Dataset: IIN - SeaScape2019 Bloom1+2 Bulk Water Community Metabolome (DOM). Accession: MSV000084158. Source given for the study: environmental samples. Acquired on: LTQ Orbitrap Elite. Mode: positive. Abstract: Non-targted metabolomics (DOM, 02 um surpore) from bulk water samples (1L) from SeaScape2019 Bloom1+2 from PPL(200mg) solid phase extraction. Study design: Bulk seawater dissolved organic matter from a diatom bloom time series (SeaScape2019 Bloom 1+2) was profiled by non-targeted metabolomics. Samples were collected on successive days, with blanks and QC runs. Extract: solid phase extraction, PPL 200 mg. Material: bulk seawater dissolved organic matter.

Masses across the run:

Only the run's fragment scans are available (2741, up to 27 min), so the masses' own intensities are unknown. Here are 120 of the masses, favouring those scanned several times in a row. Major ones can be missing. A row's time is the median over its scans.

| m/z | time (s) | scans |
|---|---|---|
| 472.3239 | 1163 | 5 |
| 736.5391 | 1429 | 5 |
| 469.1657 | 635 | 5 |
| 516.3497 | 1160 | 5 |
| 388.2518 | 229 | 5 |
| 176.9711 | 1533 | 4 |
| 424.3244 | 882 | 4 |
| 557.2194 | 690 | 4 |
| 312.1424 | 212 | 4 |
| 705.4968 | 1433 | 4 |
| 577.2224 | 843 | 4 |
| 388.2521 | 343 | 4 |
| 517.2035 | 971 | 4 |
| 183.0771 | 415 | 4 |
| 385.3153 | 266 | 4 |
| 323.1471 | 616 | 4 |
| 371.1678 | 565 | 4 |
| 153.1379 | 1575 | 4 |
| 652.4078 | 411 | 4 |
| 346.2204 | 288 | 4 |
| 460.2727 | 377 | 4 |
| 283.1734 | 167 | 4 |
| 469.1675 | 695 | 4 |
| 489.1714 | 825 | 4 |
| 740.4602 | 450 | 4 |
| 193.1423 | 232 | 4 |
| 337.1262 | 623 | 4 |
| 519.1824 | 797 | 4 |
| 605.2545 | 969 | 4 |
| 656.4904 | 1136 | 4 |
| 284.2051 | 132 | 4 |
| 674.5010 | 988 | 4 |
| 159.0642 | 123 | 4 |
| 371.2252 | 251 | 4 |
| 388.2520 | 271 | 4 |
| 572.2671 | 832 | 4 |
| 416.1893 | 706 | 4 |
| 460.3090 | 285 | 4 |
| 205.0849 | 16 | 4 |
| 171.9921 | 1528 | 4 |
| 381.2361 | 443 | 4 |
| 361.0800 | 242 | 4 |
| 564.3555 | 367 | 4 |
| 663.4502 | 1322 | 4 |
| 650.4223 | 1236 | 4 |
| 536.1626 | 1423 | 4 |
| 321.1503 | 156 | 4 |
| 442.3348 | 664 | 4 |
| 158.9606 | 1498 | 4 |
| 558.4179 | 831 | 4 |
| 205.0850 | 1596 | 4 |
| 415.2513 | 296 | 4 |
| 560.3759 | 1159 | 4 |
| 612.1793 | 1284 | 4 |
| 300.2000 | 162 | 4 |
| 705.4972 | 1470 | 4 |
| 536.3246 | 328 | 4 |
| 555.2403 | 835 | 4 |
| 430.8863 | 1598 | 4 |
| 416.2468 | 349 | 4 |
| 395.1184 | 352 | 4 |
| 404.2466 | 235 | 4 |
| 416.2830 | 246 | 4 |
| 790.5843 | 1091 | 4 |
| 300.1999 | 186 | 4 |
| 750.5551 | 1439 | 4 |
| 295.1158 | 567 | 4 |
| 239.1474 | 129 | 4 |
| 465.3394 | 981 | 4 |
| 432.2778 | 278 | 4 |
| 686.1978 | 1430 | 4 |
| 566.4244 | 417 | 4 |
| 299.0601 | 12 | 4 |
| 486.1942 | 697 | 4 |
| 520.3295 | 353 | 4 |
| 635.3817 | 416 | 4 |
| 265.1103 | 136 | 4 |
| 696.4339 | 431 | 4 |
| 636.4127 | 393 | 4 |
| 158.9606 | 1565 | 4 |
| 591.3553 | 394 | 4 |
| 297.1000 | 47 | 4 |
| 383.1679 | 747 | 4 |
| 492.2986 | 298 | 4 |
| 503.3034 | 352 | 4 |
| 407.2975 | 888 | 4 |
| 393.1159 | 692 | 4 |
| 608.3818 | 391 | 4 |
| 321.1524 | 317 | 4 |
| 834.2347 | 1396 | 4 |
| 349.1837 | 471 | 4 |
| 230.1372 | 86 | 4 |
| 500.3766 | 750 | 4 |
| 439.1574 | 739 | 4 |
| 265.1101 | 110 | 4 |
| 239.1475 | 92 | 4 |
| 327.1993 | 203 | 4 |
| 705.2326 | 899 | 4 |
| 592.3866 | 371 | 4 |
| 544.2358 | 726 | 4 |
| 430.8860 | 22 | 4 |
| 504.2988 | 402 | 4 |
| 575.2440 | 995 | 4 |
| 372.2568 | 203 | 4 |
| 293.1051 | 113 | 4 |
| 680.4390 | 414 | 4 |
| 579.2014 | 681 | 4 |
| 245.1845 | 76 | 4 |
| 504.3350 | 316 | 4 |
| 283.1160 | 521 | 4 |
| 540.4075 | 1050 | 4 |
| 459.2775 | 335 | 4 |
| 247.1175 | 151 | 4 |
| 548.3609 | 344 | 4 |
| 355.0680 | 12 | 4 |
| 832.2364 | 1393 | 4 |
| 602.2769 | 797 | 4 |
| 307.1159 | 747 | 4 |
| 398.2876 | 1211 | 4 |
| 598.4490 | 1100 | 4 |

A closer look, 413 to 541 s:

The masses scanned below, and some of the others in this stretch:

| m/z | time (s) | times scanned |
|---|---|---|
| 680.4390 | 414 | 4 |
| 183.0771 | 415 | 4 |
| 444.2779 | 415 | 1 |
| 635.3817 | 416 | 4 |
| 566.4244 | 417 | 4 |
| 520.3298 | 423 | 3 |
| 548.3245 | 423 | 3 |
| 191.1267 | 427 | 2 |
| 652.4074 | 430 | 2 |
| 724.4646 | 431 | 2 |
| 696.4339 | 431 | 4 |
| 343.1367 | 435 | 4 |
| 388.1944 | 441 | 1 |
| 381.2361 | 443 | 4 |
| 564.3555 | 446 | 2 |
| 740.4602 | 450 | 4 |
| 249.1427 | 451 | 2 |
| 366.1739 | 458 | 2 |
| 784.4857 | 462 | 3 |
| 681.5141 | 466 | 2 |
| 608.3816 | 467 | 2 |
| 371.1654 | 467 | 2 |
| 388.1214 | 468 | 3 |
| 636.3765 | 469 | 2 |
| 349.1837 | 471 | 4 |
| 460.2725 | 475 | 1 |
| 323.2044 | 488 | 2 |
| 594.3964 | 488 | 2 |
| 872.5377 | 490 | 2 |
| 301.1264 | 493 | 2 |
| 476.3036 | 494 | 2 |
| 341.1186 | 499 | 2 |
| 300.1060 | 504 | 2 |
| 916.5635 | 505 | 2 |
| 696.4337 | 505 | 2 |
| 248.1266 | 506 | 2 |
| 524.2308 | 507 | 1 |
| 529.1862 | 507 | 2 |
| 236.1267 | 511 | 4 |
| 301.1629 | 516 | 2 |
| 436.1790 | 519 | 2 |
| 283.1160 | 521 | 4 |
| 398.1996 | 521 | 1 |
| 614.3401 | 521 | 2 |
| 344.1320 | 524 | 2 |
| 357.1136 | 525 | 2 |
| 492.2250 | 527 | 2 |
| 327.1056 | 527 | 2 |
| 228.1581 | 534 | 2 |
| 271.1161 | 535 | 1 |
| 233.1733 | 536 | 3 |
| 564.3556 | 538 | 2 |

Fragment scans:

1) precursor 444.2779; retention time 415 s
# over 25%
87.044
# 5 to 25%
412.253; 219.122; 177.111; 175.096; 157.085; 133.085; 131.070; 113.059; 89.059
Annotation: Likely formula C19H38O10 ([M+NH4]+, ion C19H42NO10+).
Peaks: m/z 87.044 C4H7O2+; m/z 89.059 C4H9O2+; m/z 113.059 C6H9O2+; m/z 131.070 C6H11O3+; m/z 133.085 C6H13O3+; m/z 157.085 C8H13O3+; m/z 175.096 C8H15O4+; m/z 177.111 C8H17O4+; m/z 219.122 C10H19O5+; m/z 412.253 C18H38NO9+

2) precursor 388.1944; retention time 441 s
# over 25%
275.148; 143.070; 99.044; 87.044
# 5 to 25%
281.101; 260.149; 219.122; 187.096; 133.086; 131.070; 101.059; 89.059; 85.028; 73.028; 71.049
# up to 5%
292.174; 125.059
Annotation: Likely formula C18H26O8 ([M+NH4]+, ion C18H30NO8+).
Peaks: m/z 71.049 C4H7O+; m/z 73.028 C3H5O2+; m/z 85.028 C4H5O2+; m/z 87.044 C4H7O2+; m/z 89.059 C4H9O2+; m/z 99.044 C5H7O2+; m/z 101.059 C5H9O2+; m/z 125.059 C7H9O2+; m/z 131.070 C6H11O3+; m/z 133.086 C6H13O3+; m/z 143.070 C7H11O3+; m/z 187.096 C9H15O4+; m/z 219.122 C10H19O5+; m/z 260.149 C12H22NO5+; m/z 275.148 C13H23O6+; m/z 292.174 C13H26NO6+

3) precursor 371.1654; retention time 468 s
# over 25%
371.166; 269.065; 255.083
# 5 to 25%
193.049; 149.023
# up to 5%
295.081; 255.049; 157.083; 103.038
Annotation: Likely formula C16H28O8 ([M+Na]+, ion C16H28NaO8+).
Peaks: m/z 103.038 C4H7O3+; m/z 149.023 C8H5O3+; m/z 157.083 C6H14NaO3+; m/z 193.049 C10H9O4+; m/z 255.083 C10H16NaO6+; m/z 371.166 precursor
Ranked candidates for C16H28O8 [M+Na]+: bis[2-(2-ethoxyethoxy)ethyl] (E)-but-2-enedioate, CCOCCOCCOC(=O)C=CC(=O)OCCOCCOCC (11%); bis(2,2-diethoxyethyl) (Z)-but-2-enedioate, CCOC(COC(=O)C=CC(=O)OCC(OCC)OCC)OCC (8%); CCC(CO)(CO)COC(=O)C=CC(=O)OCC(CC)(CO)CO (in silico) (6%); bis[3-(3-hydroxypropoxy)propyl] (E)-but-2-enedioate, O=C(C=CC(=O)OCCCOCCCO)OCCCOCCCO (5%); bis(1,3-dimethoxy-2-methylpropan-2-yl) (Z)-but-2-enedioate, COCC(C)(COC)OC(=O)C=CC(=O)OC(C)(COC)COC (3%); something else (67%)

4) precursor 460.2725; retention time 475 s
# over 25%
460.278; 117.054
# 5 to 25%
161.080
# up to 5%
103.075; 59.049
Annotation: Likely formula C19H38O11 ([M+NH4]+, ion C19H42NO11+). Class: Carboxylic acids and derivatives.
Peaks: m/z 59.049 C3H7O+; m/z 103.075 C5H11O2+; m/z 117.054 C5H9O3+; m/z 161.080 C7H13O4+; m/z 460.278 precursor
Ranked candidates for C19H38O11 [M+NH4]+: COC(=O)COCCOCCOCCOCCOCCOCCOCCOCCO (17%); O=C(O)CCOCCOCCOCCOCCOCCOCCOCCOCCO (6%); something else (77%)

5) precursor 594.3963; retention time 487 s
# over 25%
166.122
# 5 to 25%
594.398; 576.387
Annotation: Ion formula C33H56NO8+; adduct and structure open.
Peaks: m/z 166.122 C10H16NO+; m/z 576.387 C33H54NO7+; m/z 594.398 precursor

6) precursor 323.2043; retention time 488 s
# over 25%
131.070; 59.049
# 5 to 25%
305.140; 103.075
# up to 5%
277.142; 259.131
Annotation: Likely formula C15H30O7 ([M+H]+, ion C15H31O7+). Class: Organooxygen compounds.
Peaks: m/z 59.049 C3H7O+; m/z 103.075 C5H11O2+; m/z 131.070 C6H11O3+
Ranked candidates for C15H30O7 [M+H]+: CC(O)COC(C)COC(C)COC(C)COC(C)C(=O)O (in silico) (16%); CC(O)COC(C)COC(C)COC(C)COCCC(=O)O (3%); something else (81%)

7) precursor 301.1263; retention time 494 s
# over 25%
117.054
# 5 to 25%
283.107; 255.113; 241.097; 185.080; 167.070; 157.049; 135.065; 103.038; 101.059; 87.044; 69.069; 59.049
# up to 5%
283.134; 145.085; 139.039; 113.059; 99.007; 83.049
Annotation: Ion formula C14H21O7+; adduct and structure open.
Peaks: m/z 59.049 C3H7O+; m/z 69.069 C5H9+; m/z 83.049 C5H7O+; m/z 87.044 C4H7O2+; m/z 99.007 C4H3O3+; m/z 101.059 C5H9O2+; m/z 103.038 C4H7O3+; m/z 113.059 C6H9O2+; m/z 117.054 C5H9O3+; m/z 135.065 C5H11O4+; m/z 139.039 C7H7O3+; m/z 145.085 C7H13O3+; m/z 157.049 C7H9O4+; m/z 167.070 C9H11O3+; m/z 185.080 C9H13O4+

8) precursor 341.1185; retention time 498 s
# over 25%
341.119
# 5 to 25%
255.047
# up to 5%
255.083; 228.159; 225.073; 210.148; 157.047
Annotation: Likely formula C14H22O8 ([M+Na]+, ion C14H22NaO8+).
Peaks: m/z 157.047 C5H10NaO4+; m/z 225.073 C9H14NaO5+; m/z 255.047 C9H12NaO7+; m/z 255.083 C10H16NaO6+; m/z 341.119 precursor

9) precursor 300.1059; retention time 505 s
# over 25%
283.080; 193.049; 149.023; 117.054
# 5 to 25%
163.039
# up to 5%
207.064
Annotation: Likely formula C13H14O7 ([M+NH4]+, ion C13H18NO7+). Class: Benzene and substituted derivatives.
Peaks: m/z 117.054 C5H9O3+; m/z 149.023 C8H5O3+; m/z 163.039 C9H7O3+; m/z 193.049 C10H9O4+; m/z 207.064 C11H11O4+; m/z 283.080 C13H15O7+

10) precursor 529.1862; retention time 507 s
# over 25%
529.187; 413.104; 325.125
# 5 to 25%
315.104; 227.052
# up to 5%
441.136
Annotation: Likely formula C22H34O13 ([M+Na]+, ion C22H34NaO13+). Class: Carboxylic acids and derivatives.
Peaks: m/z 227.052 C8H12NaO6+; m/z 315.104 C12H20NaO8+; m/z 325.125 C14H22NaO7+; m/z 413.104 C16H22NaO11+; m/z 441.136 C18H26NaO11+; m/z 529.187 precursor

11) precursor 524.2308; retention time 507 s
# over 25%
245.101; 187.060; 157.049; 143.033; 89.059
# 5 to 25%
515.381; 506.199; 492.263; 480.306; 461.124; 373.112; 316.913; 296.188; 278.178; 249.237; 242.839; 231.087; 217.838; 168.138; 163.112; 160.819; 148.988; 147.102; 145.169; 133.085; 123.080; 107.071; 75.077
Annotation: Elutes with scan 10, and the two masses fit one molecule, C22H34O13, as [M+Na]+ there and [M+NH4]+ here. The ion is then C22H38NO13+.
Peaks: m/z 89.059 C4H9O2+; m/z 107.071 C4H11O3+; m/z 123.080 C8H11O+; m/z 133.085 C6H13O3+; m/z 143.033 C6H7O4+; m/z 147.102 C7H15O3+; m/z 157.049 C7H9O4+; m/z 168.138 C10H18NO+; m/z 187.060 C8H11O5+; m/z 245.101 C11H17O6+

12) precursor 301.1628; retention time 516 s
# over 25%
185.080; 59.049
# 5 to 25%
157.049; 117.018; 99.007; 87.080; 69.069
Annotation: Best ion formula, uncertain: C15H25O6+.
Peaks: m/z 59.049 C3H7O+; m/z 69.069 C5H9+; m/z 87.080 C5H11O+; m/z 99.007 C4H3O3+; m/z 117.018 C4H5O4+; m/z 157.049 C7H9O4+; m/z 185.080 C9H13O4+

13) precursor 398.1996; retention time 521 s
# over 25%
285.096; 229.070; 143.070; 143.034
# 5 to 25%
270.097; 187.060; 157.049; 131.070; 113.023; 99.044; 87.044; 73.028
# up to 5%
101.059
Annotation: Best ion formula, uncertain: C16H32NO10+.
Peaks: m/z 73.028 C3H5O2+; m/z 87.044 C4H7O2+; m/z 99.044 C5H7O2+; m/z 101.059 C5H9O2+; m/z 113.023 C5H5O3+; m/z 131.070 C6H11O3+; m/z 143.034 C6H7O4+; m/z 143.070 C7H11O3+; m/z 157.049 C7H9O4+; m/z 187.060 C8H11O5+; m/z 285.096 C13H17O7+
Ranked candidates for C16H28O10 [M+NH4]+: COC1OC(C(C)=O)C(OC2OC(CO)C(O)C(OC)C2C)C(O)C1O (19%); COCC1OC(OC2C(OC(C)=O)OC(OC)C2OC)C(OC)C1OC (7%); Acetyl-GPL-2 terminal disaccharide, COC1C(OC2C(O)C(C)OC(O)C2O)OC(C)C(OC(C)=O)C1OC (7%); something else (67%)

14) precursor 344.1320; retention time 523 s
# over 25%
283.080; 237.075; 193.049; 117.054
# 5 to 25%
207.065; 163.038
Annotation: Likely formula C15H18O8 ([M+NH4]+, ion C15H22NO8+).
Peaks: m/z 117.054 C5H9O3+; m/z 163.038 C9H7O3+; m/z 193.049 C10H9O4+; m/z 207.065 C11H11O4+; m/z 237.075 C12H13O5+; m/z 283.080 C13H15O7+

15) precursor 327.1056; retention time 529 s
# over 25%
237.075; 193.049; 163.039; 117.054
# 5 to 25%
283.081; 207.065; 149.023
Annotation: Appears at about the same time as scan 14, and together they fit one molecule, C15H18O8, as [M+NH4]+ there and [M+H]+ here. So this ion is probably C15H19O8+.
Peaks: m/z 117.054 C5H9O3+; m/z 149.023 C8H5O3+; m/z 163.039 C9H7O3+; m/z 193.049 C10H9O4+; m/z 207.065 C11H11O4+; m/z 237.075 C12H13O5+; m/z 283.081 C13H15O7+

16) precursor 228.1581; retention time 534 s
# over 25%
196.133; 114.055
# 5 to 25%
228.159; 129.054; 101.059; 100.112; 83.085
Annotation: Likely formula C12H21NO3 ([M+H]+, ion C12H22NO3+). Class: Fatty Acyls.
Peaks: m/z 83.085 C6H11+; m/z 100.112 C6H14N+; m/z 101.059 C5H9O2+; m/z 114.055 C5H8NO2+; m/z 129.054 C6H9O3+; m/z 196.133 C11H18NO2+; m/z 228.159 precursor
Ranked candidates for C12H21NO3 [M+H]+: COC(=O)CCCC(=O)NC1CCCCC1 (in silico) (16%); something else (84%)

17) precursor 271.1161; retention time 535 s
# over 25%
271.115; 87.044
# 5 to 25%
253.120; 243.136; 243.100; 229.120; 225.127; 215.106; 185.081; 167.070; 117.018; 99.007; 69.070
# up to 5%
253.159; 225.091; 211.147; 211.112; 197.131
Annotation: Best ion formula, uncertain: C13H19O6+.
Peaks: m/z 69.070 C5H9+; m/z 87.044 C4H7O2+; m/z 99.007 C4H3O3+; m/z 117.018 C4H5O4+; m/z 167.070 C9H11O3+; m/z 185.081 C9H13O4+; m/z 271.115 precursor

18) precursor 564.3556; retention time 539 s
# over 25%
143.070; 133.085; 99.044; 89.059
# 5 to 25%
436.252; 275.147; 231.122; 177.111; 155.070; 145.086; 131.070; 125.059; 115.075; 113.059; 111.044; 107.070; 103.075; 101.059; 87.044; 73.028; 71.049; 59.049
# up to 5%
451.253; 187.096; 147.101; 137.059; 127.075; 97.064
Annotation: Likely formula C24H50O13 ([M+NH4]+, ion C24H54NO13+). Class: Organooxygen compounds.
Peaks: m/z 59.049 C3H7O+; m/z 71.049 C4H7O+; m/z 73.028 C3H5O2+; m/z 87.044 C4H7O2+; m/z 89.059 C4H9O2+; m/z 97.064 C6H9O+; m/z 99.044 C5H7O2+; m/z 101.059 C5H9O2+; m/z 103.075 C5H11O2+; m/z 107.070 C4H11O3+; m/z 111.044 C6H7O2+; m/z 113.059 C6H9O2+; m/z 115.075 C6H11O2+; m/z 125.059 C7H9O2+; m/z 127.075 C7H11O2+; m/z 131.070 C6H11O3+; m/z 133.085 C6H13O3+; m/z 137.059 C8H9O2+; m/z 143.070 C7H11O3+; m/z 145.086 C7H13O3+; m/z 147.101 C7H15O3+; m/z 155.070 C8H11O3+; m/z 177.111 C8H17O4+; m/z 187.096 C9H15O4+; m/z 231.122 C11H19O5+; m/z 275.147 C13H23O6+; m/z 451.253 C21H39O10+
Ranked candidates for C24H50O13 [M+NH4]+: dodecaethylene glycol, OCCOCCOCCOCCOCCOCCOCCOCCOCCOCCOCCOCCO (20%); something else (80%)

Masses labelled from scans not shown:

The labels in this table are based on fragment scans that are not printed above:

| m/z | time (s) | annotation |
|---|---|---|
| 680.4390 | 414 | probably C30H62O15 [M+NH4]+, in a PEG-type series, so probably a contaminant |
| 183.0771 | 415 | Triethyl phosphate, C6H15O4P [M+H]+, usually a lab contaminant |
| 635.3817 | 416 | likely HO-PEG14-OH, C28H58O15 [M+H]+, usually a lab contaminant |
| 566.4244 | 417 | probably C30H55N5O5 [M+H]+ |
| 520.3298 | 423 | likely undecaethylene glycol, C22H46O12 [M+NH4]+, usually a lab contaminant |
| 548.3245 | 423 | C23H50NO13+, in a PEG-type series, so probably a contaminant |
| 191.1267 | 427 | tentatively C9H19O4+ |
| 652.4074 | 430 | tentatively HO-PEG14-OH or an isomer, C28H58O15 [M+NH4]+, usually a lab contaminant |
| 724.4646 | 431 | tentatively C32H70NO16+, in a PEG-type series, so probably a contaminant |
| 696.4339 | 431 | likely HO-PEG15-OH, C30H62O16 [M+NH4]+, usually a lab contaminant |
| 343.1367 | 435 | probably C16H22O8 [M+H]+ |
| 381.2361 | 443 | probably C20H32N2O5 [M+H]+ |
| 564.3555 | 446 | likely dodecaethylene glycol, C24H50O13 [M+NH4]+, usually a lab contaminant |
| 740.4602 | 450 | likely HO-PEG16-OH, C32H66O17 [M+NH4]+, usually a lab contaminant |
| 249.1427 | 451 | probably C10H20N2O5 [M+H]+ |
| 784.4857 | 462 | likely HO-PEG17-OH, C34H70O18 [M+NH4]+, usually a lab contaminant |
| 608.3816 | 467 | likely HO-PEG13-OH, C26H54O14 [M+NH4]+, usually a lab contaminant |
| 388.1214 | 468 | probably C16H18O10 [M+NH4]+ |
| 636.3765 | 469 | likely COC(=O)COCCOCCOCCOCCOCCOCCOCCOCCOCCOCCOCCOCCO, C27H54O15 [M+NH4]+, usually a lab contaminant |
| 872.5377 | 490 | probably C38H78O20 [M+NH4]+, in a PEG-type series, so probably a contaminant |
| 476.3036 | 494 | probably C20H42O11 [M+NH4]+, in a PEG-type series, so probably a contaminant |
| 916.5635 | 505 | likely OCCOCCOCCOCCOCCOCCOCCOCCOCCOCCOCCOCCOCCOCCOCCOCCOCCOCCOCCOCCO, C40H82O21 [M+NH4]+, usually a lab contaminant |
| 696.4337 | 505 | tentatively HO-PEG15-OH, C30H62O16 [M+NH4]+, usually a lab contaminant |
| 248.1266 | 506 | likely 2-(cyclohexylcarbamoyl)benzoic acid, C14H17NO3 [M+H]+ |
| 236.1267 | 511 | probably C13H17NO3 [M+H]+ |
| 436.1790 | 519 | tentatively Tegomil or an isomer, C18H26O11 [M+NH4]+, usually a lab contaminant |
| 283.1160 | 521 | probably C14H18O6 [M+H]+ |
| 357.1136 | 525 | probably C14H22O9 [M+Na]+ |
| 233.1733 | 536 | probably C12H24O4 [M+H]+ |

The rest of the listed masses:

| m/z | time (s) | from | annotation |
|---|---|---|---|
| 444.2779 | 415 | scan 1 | probably C19H38O10 [M+NH4]+ |
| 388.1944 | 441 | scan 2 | probably C18H26O8 [M+NH4]+ |
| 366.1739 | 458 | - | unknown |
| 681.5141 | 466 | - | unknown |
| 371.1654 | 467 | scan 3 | probably C16H28O8 [M+Na]+ |
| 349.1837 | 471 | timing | probably [M+H]+ of the molecule that gives 371.1654 (C16H28O8) |
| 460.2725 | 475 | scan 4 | probably C19H38O11 [M+NH4]+ |
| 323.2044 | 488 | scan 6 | probably C15H30O7 [M+H]+ |
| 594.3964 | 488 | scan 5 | C33H56NO8+ |
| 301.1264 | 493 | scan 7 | C14H21O7+ |
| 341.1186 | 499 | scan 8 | probably C14H22O8 [M+Na]+ |
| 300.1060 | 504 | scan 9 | probably C13H14O7 [M+NH4]+ |
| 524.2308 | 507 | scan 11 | probably C22H34O13 [M+NH4]+ |
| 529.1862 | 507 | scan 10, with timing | probably [M+Na]+ of the molecule that gives 524.2308 (C22H34O13) |
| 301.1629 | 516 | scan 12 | tentatively C15H25O6+ |
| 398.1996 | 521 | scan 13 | tentatively C16H32NO10+ |
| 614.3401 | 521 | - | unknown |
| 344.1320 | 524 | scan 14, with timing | probably [M+NH4]+ of the molecule that gives 327.1056 (C15H18O8) |
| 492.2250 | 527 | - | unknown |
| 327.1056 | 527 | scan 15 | probably C15H18O8 [M+H]+ |
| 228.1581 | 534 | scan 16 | probably C12H21NO3 [M+H]+ |
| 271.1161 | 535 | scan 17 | tentatively C13H19O6+ |
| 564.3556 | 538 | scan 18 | probably C24H50O13 [M+NH4]+, in a PEG-type series, so probably a contaminant |

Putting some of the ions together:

- At 467 s, 2 masses probably come from one molecule, C16H28O8: 371.1654 [M+Na]+ and 349.1837 [M+H]+.
- At 507 s, 2 masses probably come from one molecule, C22H34O13: 524.2308 [M+NH4]+ and 529.1862 [M+Na]+.
- At 527 s, 2 masses probably come from one molecule, C15H18O8: 327.1056 [M+H]+ and 344.1320 [M+NH4]+.